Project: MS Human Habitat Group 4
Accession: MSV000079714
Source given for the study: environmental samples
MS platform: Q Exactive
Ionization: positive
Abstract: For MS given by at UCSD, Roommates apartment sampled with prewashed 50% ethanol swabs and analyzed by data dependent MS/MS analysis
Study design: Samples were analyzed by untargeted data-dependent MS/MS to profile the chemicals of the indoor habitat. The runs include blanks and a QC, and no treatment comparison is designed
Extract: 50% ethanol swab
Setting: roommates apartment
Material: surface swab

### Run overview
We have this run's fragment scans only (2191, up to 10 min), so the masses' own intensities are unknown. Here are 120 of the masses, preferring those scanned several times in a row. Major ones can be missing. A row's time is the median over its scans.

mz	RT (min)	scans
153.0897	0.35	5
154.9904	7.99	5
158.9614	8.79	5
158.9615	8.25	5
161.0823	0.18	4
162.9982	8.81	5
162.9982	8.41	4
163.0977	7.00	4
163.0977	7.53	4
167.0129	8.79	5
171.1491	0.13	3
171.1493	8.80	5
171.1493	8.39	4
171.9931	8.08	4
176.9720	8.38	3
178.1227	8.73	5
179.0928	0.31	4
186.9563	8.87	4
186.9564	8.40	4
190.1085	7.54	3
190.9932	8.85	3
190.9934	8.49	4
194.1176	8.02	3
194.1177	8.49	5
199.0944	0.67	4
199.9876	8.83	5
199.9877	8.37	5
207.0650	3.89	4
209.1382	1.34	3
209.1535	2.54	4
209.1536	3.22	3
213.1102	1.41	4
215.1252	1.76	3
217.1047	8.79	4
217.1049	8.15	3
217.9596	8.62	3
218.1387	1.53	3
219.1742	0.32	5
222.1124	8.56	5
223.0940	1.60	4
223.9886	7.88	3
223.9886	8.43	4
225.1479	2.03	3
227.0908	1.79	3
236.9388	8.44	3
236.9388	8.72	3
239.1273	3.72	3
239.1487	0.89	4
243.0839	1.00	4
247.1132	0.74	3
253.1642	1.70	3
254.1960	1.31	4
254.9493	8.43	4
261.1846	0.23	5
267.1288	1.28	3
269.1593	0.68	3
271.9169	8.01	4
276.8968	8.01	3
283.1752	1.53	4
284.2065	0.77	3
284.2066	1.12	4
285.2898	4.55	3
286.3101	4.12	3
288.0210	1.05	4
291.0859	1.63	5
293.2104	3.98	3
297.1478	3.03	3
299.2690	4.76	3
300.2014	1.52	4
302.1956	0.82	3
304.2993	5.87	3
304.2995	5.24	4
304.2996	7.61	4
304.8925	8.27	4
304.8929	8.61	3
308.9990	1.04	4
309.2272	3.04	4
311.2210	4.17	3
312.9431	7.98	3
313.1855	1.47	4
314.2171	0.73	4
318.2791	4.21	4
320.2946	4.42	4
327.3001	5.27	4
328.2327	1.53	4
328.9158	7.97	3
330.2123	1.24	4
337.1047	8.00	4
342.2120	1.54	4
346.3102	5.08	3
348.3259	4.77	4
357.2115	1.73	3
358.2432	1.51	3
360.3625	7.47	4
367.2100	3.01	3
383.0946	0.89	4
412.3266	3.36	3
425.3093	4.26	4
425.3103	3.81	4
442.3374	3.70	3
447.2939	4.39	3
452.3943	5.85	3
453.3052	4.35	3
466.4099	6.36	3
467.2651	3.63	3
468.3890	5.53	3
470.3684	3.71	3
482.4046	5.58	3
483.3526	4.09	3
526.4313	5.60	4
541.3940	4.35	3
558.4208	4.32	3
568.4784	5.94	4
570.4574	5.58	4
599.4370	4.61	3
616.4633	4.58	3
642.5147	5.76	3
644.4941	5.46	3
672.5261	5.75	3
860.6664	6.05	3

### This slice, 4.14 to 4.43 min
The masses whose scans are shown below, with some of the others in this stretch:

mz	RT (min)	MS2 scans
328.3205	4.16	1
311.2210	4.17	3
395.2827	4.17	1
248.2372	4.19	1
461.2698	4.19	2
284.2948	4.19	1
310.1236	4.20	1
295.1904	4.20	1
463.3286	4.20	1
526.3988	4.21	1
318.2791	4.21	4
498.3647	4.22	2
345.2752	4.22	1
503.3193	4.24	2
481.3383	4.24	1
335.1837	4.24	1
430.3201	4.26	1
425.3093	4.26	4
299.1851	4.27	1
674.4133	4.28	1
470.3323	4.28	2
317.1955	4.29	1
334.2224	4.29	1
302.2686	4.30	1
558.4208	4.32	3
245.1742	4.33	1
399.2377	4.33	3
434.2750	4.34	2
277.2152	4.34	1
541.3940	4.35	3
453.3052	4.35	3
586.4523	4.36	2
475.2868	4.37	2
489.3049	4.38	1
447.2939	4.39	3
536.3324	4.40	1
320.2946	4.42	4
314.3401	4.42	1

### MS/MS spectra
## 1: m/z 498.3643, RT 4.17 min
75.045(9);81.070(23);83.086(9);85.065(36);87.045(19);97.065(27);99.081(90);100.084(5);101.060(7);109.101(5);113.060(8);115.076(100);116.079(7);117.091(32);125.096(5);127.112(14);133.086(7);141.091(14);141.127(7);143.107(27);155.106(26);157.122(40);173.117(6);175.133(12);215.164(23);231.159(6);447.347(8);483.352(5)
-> Best ion formula, uncertain: C24H52NO9+. This scan alone may not settle the call.
Annotated peaks:
- 75.045: C3H7O2+
- 81.070: C6H9+
- 83.086: C6H11+
- 85.065: C5H9O+
- 87.045: C4H7O2+
- 97.065: C6H9O+
- 99.081: C6H11O+
- 101.060: C5H9O2+
- 109.101: C8H13+
- 113.060: C6H9O2+
- 115.076: C6H11O2+
- 117.091: C6H13O2+
- 125.096: C8H13O+
- 127.112: C8H15O+
- 141.091: C8H13O2+
- 141.127: C9H17O+
- 143.107: C8H15O2+
- 155.106: C9H15O2+
- 157.122: C9H17O2+
- 173.117: C9H17O3+
- 175.133: C9H19O3+
- 215.164: C12H23O3+
- 231.159: C12H23O4+

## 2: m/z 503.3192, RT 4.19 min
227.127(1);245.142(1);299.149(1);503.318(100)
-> Best ion formula, uncertain: C24H48NaO9+. Another ion of the same compound would help confirm this.

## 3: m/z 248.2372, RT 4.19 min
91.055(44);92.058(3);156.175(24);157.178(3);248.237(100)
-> The ion is C17H30N+. Likely class: Benzene and substituted derivatives.
Annotated peaks:
- 91.055: C7H7+
- 156.175: C10H22N+ loss of C7H8
- 248.237: C17H30N+ precursor

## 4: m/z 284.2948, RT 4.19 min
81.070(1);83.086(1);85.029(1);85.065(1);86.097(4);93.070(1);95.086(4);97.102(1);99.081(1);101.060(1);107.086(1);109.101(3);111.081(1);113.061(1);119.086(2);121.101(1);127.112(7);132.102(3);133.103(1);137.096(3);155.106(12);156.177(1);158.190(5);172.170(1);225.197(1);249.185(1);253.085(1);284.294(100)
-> Likely formula C18H38NO ([M]+, ion C18H38NO+).
Chance of each structure for C18H38NO [M]+:
- 0.15 CCCCCCCC[N+](C)(C)CCCCCCC(C)=O (in silico)
- 0.85 something else
Annotated peaks:
- 81.070: C6H9+
- 83.086: C6H11+
- 85.065: C5H9O+
- 86.097: C5H12N+
- 93.070: C7H9+
- 95.086: C7H11+
- 99.081: C6H11O+
- 107.086: C8H11+
- 109.101: C8H13+
- 111.081: C7H11O+
- 121.101: C9H13+
- 127.112: C8H15O+
- 158.190: C10H24N+
- 172.170: C10H22NO+
- 284.294: C18H38NO+ precursor

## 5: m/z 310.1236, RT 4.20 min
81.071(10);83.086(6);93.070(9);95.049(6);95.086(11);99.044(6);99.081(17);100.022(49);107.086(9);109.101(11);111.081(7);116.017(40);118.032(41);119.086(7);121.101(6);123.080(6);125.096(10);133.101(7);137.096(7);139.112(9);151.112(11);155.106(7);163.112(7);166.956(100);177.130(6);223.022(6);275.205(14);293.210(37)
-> Low-mass fragments fit 121.101 C9H13+, 119.086 C9H11+, 111.081 C7H11O+, 109.101 C8H13+, 107.086 C8H11+, 99.081 C6H11O+, 99.044 C5H7O2+, 95.086 C7H11+, 95.049 C6H7O+, 93.070 C7H9+, 83.086 C6H11+.

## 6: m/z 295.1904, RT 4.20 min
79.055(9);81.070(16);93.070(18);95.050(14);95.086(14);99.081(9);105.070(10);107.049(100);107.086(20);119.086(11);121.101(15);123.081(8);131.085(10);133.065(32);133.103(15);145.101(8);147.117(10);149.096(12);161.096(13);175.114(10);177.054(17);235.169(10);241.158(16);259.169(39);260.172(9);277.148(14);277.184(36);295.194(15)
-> Likely formula C17H26O4 ([M+H]+, ion C17H27O4+).
Annotated peaks:
- 79.055: C6H7+
- 81.070: C6H9+
- 93.070: C7H9+
- 95.050: C6H7O+
- 95.086: C7H11+
- 99.081: C6H11O+
- 105.070: C8H9+
- 107.049: C7H7O+
- 107.086: C8H11+
- 119.086: C9H11+
- 121.101: C9H13+
- 123.081: C8H11O+
- 131.085: C10H11+
- 133.065: C9H9O+
- 145.101: C11H13+
- 147.117: C11H15+
- 149.096: C10H13O+
- 161.096: C11H13O+
- 235.169: C15H23O2+ loss of C2H4O2
- 241.158: C17H21O+ loss of 3 H2O
- 259.169: C17H23O2+ loss of 2 H2O

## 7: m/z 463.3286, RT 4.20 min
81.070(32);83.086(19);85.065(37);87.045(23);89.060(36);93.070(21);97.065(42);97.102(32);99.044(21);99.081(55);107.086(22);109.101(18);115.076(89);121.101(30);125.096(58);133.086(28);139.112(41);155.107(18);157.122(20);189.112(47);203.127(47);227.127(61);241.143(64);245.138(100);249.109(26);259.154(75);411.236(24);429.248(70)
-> Low-mass fragments fit 121.101 C9H13+, 115.076 C6H11O2+, 109.101 C8H13+, 107.086 C8H11+, 99.081 C6H11O+, 99.044 C5H7O2+, 97.102 C7H13+, 97.065 C6H9O+, 93.070 C7H9+, 89.060 C4H9O2+, 87.045 C4H7O2+, 85.065 C5H9O+, 83.086 C6H11+, 81.070 C6H9+.

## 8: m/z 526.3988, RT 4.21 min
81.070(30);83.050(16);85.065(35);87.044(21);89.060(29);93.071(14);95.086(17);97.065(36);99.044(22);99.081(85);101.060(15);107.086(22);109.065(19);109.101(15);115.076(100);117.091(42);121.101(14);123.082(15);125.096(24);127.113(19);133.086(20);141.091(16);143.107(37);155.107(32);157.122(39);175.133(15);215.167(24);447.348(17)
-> Low-mass fragments fit 121.101 C9H13+, 117.091 C6H13O2+, 115.076 C6H11O2+, 109.101 C8H13+, 109.065 C7H9O+, 107.086 C8H11+, 101.060 C5H9O2+, 99.081 C6H11O+, 99.044 C5H7O2+, 97.065 C6H9O+, 95.086 C7H11+, 89.060 C4H9O2+, 87.044 C4H7O2+, 85.065 C5H9O+, 83.050 C5H7O+, 81.070 C6H9+.

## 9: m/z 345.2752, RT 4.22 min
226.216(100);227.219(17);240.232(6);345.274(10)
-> Candidate ion formulas, none certain: C18H37N2O4+ 0.27.

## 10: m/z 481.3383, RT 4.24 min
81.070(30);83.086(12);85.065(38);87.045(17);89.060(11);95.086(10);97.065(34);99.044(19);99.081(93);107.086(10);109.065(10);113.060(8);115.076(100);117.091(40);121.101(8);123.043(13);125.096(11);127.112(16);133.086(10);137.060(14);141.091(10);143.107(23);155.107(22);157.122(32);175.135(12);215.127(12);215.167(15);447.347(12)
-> Candidate ion formulas, none certain: C25H45N4O5+ 0.12. Low-mass fragments fit 121.101 C9H13+, 117.091 C6H13O2+, 115.076 C6H11O2+, 113.060 C6H9O2+, 109.065 C7H9O+, 107.086 C8H11+, 99.081 C6H11O+, 99.044 C5H7O2+, 97.065 C6H9O+, 95.086 C7H11+, 89.060 C4H9O2+, 87.045 C4H7O2+, 85.065 C5H9O+, 83.086 C6H11+, 81.070 C6H9+.

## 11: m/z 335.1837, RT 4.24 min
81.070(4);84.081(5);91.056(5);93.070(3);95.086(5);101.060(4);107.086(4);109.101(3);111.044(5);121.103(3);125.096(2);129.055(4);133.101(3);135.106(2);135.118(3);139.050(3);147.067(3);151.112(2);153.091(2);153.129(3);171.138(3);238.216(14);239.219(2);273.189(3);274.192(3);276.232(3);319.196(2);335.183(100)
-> Low-mass fragments fit 151.112 C10H15O+, 111.044 C6H7O2+, 109.101 C8H13+, 107.086 C8H11+, 101.060 C5H9O2+, 95.086 C7H11+, 93.070 C7H9+, 84.081 C5H10N+, 81.070 C6H9+.

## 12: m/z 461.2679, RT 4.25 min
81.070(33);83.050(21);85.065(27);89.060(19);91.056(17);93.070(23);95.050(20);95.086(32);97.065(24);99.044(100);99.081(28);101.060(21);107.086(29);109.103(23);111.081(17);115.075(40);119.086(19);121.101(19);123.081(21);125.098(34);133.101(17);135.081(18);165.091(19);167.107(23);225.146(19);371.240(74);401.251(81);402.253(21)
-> Low-mass fragments fit 123.081 C8H11O+, 121.101 C9H13+, 119.086 C9H11+, 115.075 C6H11O2+, 111.081 C7H11O+, 107.086 C8H11+, 101.060 C5H9O2+, 99.081 C6H11O+, 99.044 C5H7O2+, 97.065 C6H9O+, 95.086 C7H11+, 95.050 C6H7O+, 93.070 C7H9+, 89.060 C4H9O2+, 85.065 C5H9O+, 83.050 C5H7O+, 81.070 C6H9+.

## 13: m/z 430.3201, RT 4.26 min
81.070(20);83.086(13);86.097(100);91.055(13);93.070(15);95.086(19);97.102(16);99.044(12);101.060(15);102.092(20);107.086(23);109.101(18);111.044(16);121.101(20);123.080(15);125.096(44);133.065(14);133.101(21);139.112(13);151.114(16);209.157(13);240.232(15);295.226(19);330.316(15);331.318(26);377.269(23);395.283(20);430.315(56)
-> Losses from the precursor: H2O + NH3 to 395.283. Low-mass fragments fit 121.101 C9H13+, 111.044 C6H7O2+, 109.101 C8H13+, 107.086 C8H11+, 102.092 C5H12NO+, 101.060 C5H9O2+, 99.044 C5H7O2+, 97.102 C7H13+, 95.086 C7H11+, 93.070 C7H9+, 91.055 C7H7+, 86.097 C5H12N+, 83.086 C6H11+, 81.070 C6H9+.

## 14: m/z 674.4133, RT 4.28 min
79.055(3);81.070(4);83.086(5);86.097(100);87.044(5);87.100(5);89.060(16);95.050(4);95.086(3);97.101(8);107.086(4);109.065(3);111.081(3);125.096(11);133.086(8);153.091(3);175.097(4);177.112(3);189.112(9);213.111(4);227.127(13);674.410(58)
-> Low-mass fragments fit 125.096 C8H13O+, 97.101 C7H13+, 89.060 C4H9O2+, 87.044 C4H7O2+, 86.097 C5H12N+.

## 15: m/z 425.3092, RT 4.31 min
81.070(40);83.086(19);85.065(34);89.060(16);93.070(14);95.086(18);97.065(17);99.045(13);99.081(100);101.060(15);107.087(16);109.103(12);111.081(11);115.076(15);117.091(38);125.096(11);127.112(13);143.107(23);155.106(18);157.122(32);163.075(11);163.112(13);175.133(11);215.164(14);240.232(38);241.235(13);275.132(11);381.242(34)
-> Likely formula C21H44O8 ([M+H]+, ion C21H45O8+).
Annotated peaks:
- 81.070: C6H9+
- 83.086: C6H11+
- 85.065: C5H9O+
- 89.060: C4H9O2+
- 93.070: C7H9+
- 95.086: C7H11+
- 97.065: C6H9O+
- 99.045: C5H7O2+
- 99.081: C6H11O+
- 101.060: C5H9O2+
- 111.081: C7H11O+
- 115.076: C6H11O2+
- 117.091: C6H13O2+
- 125.096: C8H13O+
- 127.112: C8H15O+
- 143.107: C8H15O2+
- 155.106: C9H15O2+
- 157.122: C9H17O2+
- 163.075: C10H11O2+
- 163.112: C11H15O+
- 175.133: C9H19O3+
- 215.164: C12H23O3+

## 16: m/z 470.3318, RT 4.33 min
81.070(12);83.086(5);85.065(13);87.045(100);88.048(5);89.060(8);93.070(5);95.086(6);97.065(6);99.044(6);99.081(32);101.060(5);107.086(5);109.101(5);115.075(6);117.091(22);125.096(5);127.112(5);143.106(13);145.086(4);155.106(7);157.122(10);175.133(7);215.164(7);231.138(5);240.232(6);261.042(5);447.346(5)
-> Likely formula C22H44O9 ([M+NH4]+, ion C22H48NO9+). Likely class: Organooxygen compounds.
Annotated peaks:
- 81.070: C6H9+
- 83.086: C6H11+
- 85.065: C5H9O+
- 87.045: C4H7O2+
- 89.060: C4H9O2+
- 93.070: C7H9+
- 95.086: C7H11+
- 97.065: C6H9O+
- 99.044: C5H7O2+
- 99.081: C6H11O+
- 101.060: C5H9O2+
- 107.086: C8H11+
- 109.101: C8H13+
- 115.075: C6H11O2+
- 117.091: C6H13O2+
- 125.096: C8H13O+
- 127.112: C8H15O+
- 143.106: C8H15O2+
- 145.086: C7H13O3+
- 155.106: C9H15O2+
- 157.122: C9H17O2+
- 175.133: C9H19O3+
- 215.164: C12H23O3+
- 231.138: C15H19O2+
- 240.232: C15H30NO+

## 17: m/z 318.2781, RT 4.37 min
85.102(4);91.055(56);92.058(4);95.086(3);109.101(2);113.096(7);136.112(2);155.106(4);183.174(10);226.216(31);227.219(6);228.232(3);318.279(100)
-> Likely formula C21H36NO ([M]+, ion C21H36NO+).
Chance of each structure for C21H36NO [M]+:
- 0.10 CC(=O)CCCCCCCCCC[N+](C)(C)Cc1ccccc1 (in silico)
- 0.90 something else
Annotated peaks:
- 85.102: C6H13+
- 91.055: C7H7+
- 95.086: C7H11+
- 113.096: C7H13O+
- 183.174: C12H23O+
- 226.216: C14H28NO+ loss of C7H8
- 228.232: C14H30NO+ loss of C7H6
- 318.279: C21H36NO+ precursor

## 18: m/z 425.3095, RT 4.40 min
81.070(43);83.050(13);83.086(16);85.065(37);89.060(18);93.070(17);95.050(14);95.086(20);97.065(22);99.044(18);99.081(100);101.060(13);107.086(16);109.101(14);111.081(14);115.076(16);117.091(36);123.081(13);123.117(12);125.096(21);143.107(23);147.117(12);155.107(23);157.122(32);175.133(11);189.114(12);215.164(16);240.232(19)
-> Likely formula C21H44O8 ([M+H]+, ion C21H45O8+).
Annotated peaks:
- 81.070: C6H9+
- 83.050: C5H7O+
- 83.086: C6H11+
- 85.065: C5H9O+
- 89.060: C4H9O2+
- 93.070: C7H9+
- 95.050: C6H7O+
- 95.086: C7H11+
- 97.065: C6H9O+
- 99.044: C5H7O2+
- 99.081: C6H11O+
- 101.060: C5H9O2+
- 107.086: C8H11+
- 109.101: C8H13+
- 111.081: C7H11O+
- 115.076: C6H11O2+
- 117.091: C6H13O2+
- 123.081: C8H11O+
- 123.117: C9H15+
- 125.096: C8H13O+
- 143.107: C8H15O2+
- 147.117: C11H15+
- 155.107: C9H15O2+
- 157.122: C9H17O2+
- 175.133: C9H19O3+
- 215.164: C12H23O3+

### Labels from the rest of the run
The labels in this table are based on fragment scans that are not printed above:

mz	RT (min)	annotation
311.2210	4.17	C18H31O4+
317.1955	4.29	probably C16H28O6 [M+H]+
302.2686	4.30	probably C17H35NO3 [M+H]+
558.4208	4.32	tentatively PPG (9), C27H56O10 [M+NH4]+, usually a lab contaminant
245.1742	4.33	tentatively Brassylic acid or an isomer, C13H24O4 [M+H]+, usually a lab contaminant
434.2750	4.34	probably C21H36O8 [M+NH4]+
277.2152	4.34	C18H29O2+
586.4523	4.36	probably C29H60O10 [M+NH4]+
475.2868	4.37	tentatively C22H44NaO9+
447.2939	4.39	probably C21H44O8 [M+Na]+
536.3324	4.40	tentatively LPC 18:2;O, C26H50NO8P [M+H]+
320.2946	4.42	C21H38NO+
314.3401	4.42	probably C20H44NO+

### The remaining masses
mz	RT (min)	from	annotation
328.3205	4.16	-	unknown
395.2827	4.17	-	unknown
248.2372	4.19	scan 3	C17H30N+
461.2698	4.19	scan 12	unknown
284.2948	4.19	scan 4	probably C18H38NO [M]+
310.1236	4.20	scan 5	unknown
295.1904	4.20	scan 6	probably C17H26O4 [M+H]+
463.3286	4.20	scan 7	unknown
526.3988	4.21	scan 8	unknown
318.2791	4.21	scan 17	probably C21H36NO [M]+
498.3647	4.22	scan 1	tentatively C24H52NO9+
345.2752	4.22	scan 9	unknown
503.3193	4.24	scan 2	tentatively C24H48NaO9+
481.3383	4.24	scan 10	unknown
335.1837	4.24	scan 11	unknown
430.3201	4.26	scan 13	unknown
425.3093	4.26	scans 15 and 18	probably C21H44O8 [M+H]+
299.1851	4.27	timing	probably [M+H-H2O]+ of the molecule that gives 317.1955 (C16H28O6)
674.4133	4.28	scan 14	unknown
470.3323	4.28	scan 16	probably C22H44O9 [M+NH4]+
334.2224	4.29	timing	probably [M+NH4]+ of the molecule that gives 317.1955 (C16H28O6)
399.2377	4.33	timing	probably [M+H-H2O]+ of the molecule that gives 434.2750 (C21H36O8)
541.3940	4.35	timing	probably [M+H]+ of the molecule that gives 558.4208 (tentatively PPG (9)), usually a lab contaminant
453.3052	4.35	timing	probably [M+H]+ of the molecule that gives 470.3323 (C22H44O9)
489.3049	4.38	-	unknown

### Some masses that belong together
- At 4.28 min, 2 masses probably come from one molecule, C22H44O9: 470.3323 [M+NH4]+ and 453.3052 [M+H]+.
- At 4.29 min, 3 masses probably come from one molecule, C16H28O6: 317.1955 [M+H]+, 334.2224 [M+NH4]+ and 299.1851 [M+H-H2O]+.
- At 4.32 min, 2 masses probably come from one molecule, tentatively PPG (9) (C27H56O10), usually a lab contaminant: 558.4208 [M+NH4]+ and 541.3940 [M+H]+.
- At 4.34 min, 2 masses probably come from one molecule, C21H36O8: 434.2750 [M+NH4]+ and 399.2377 [M+H-H2O]+.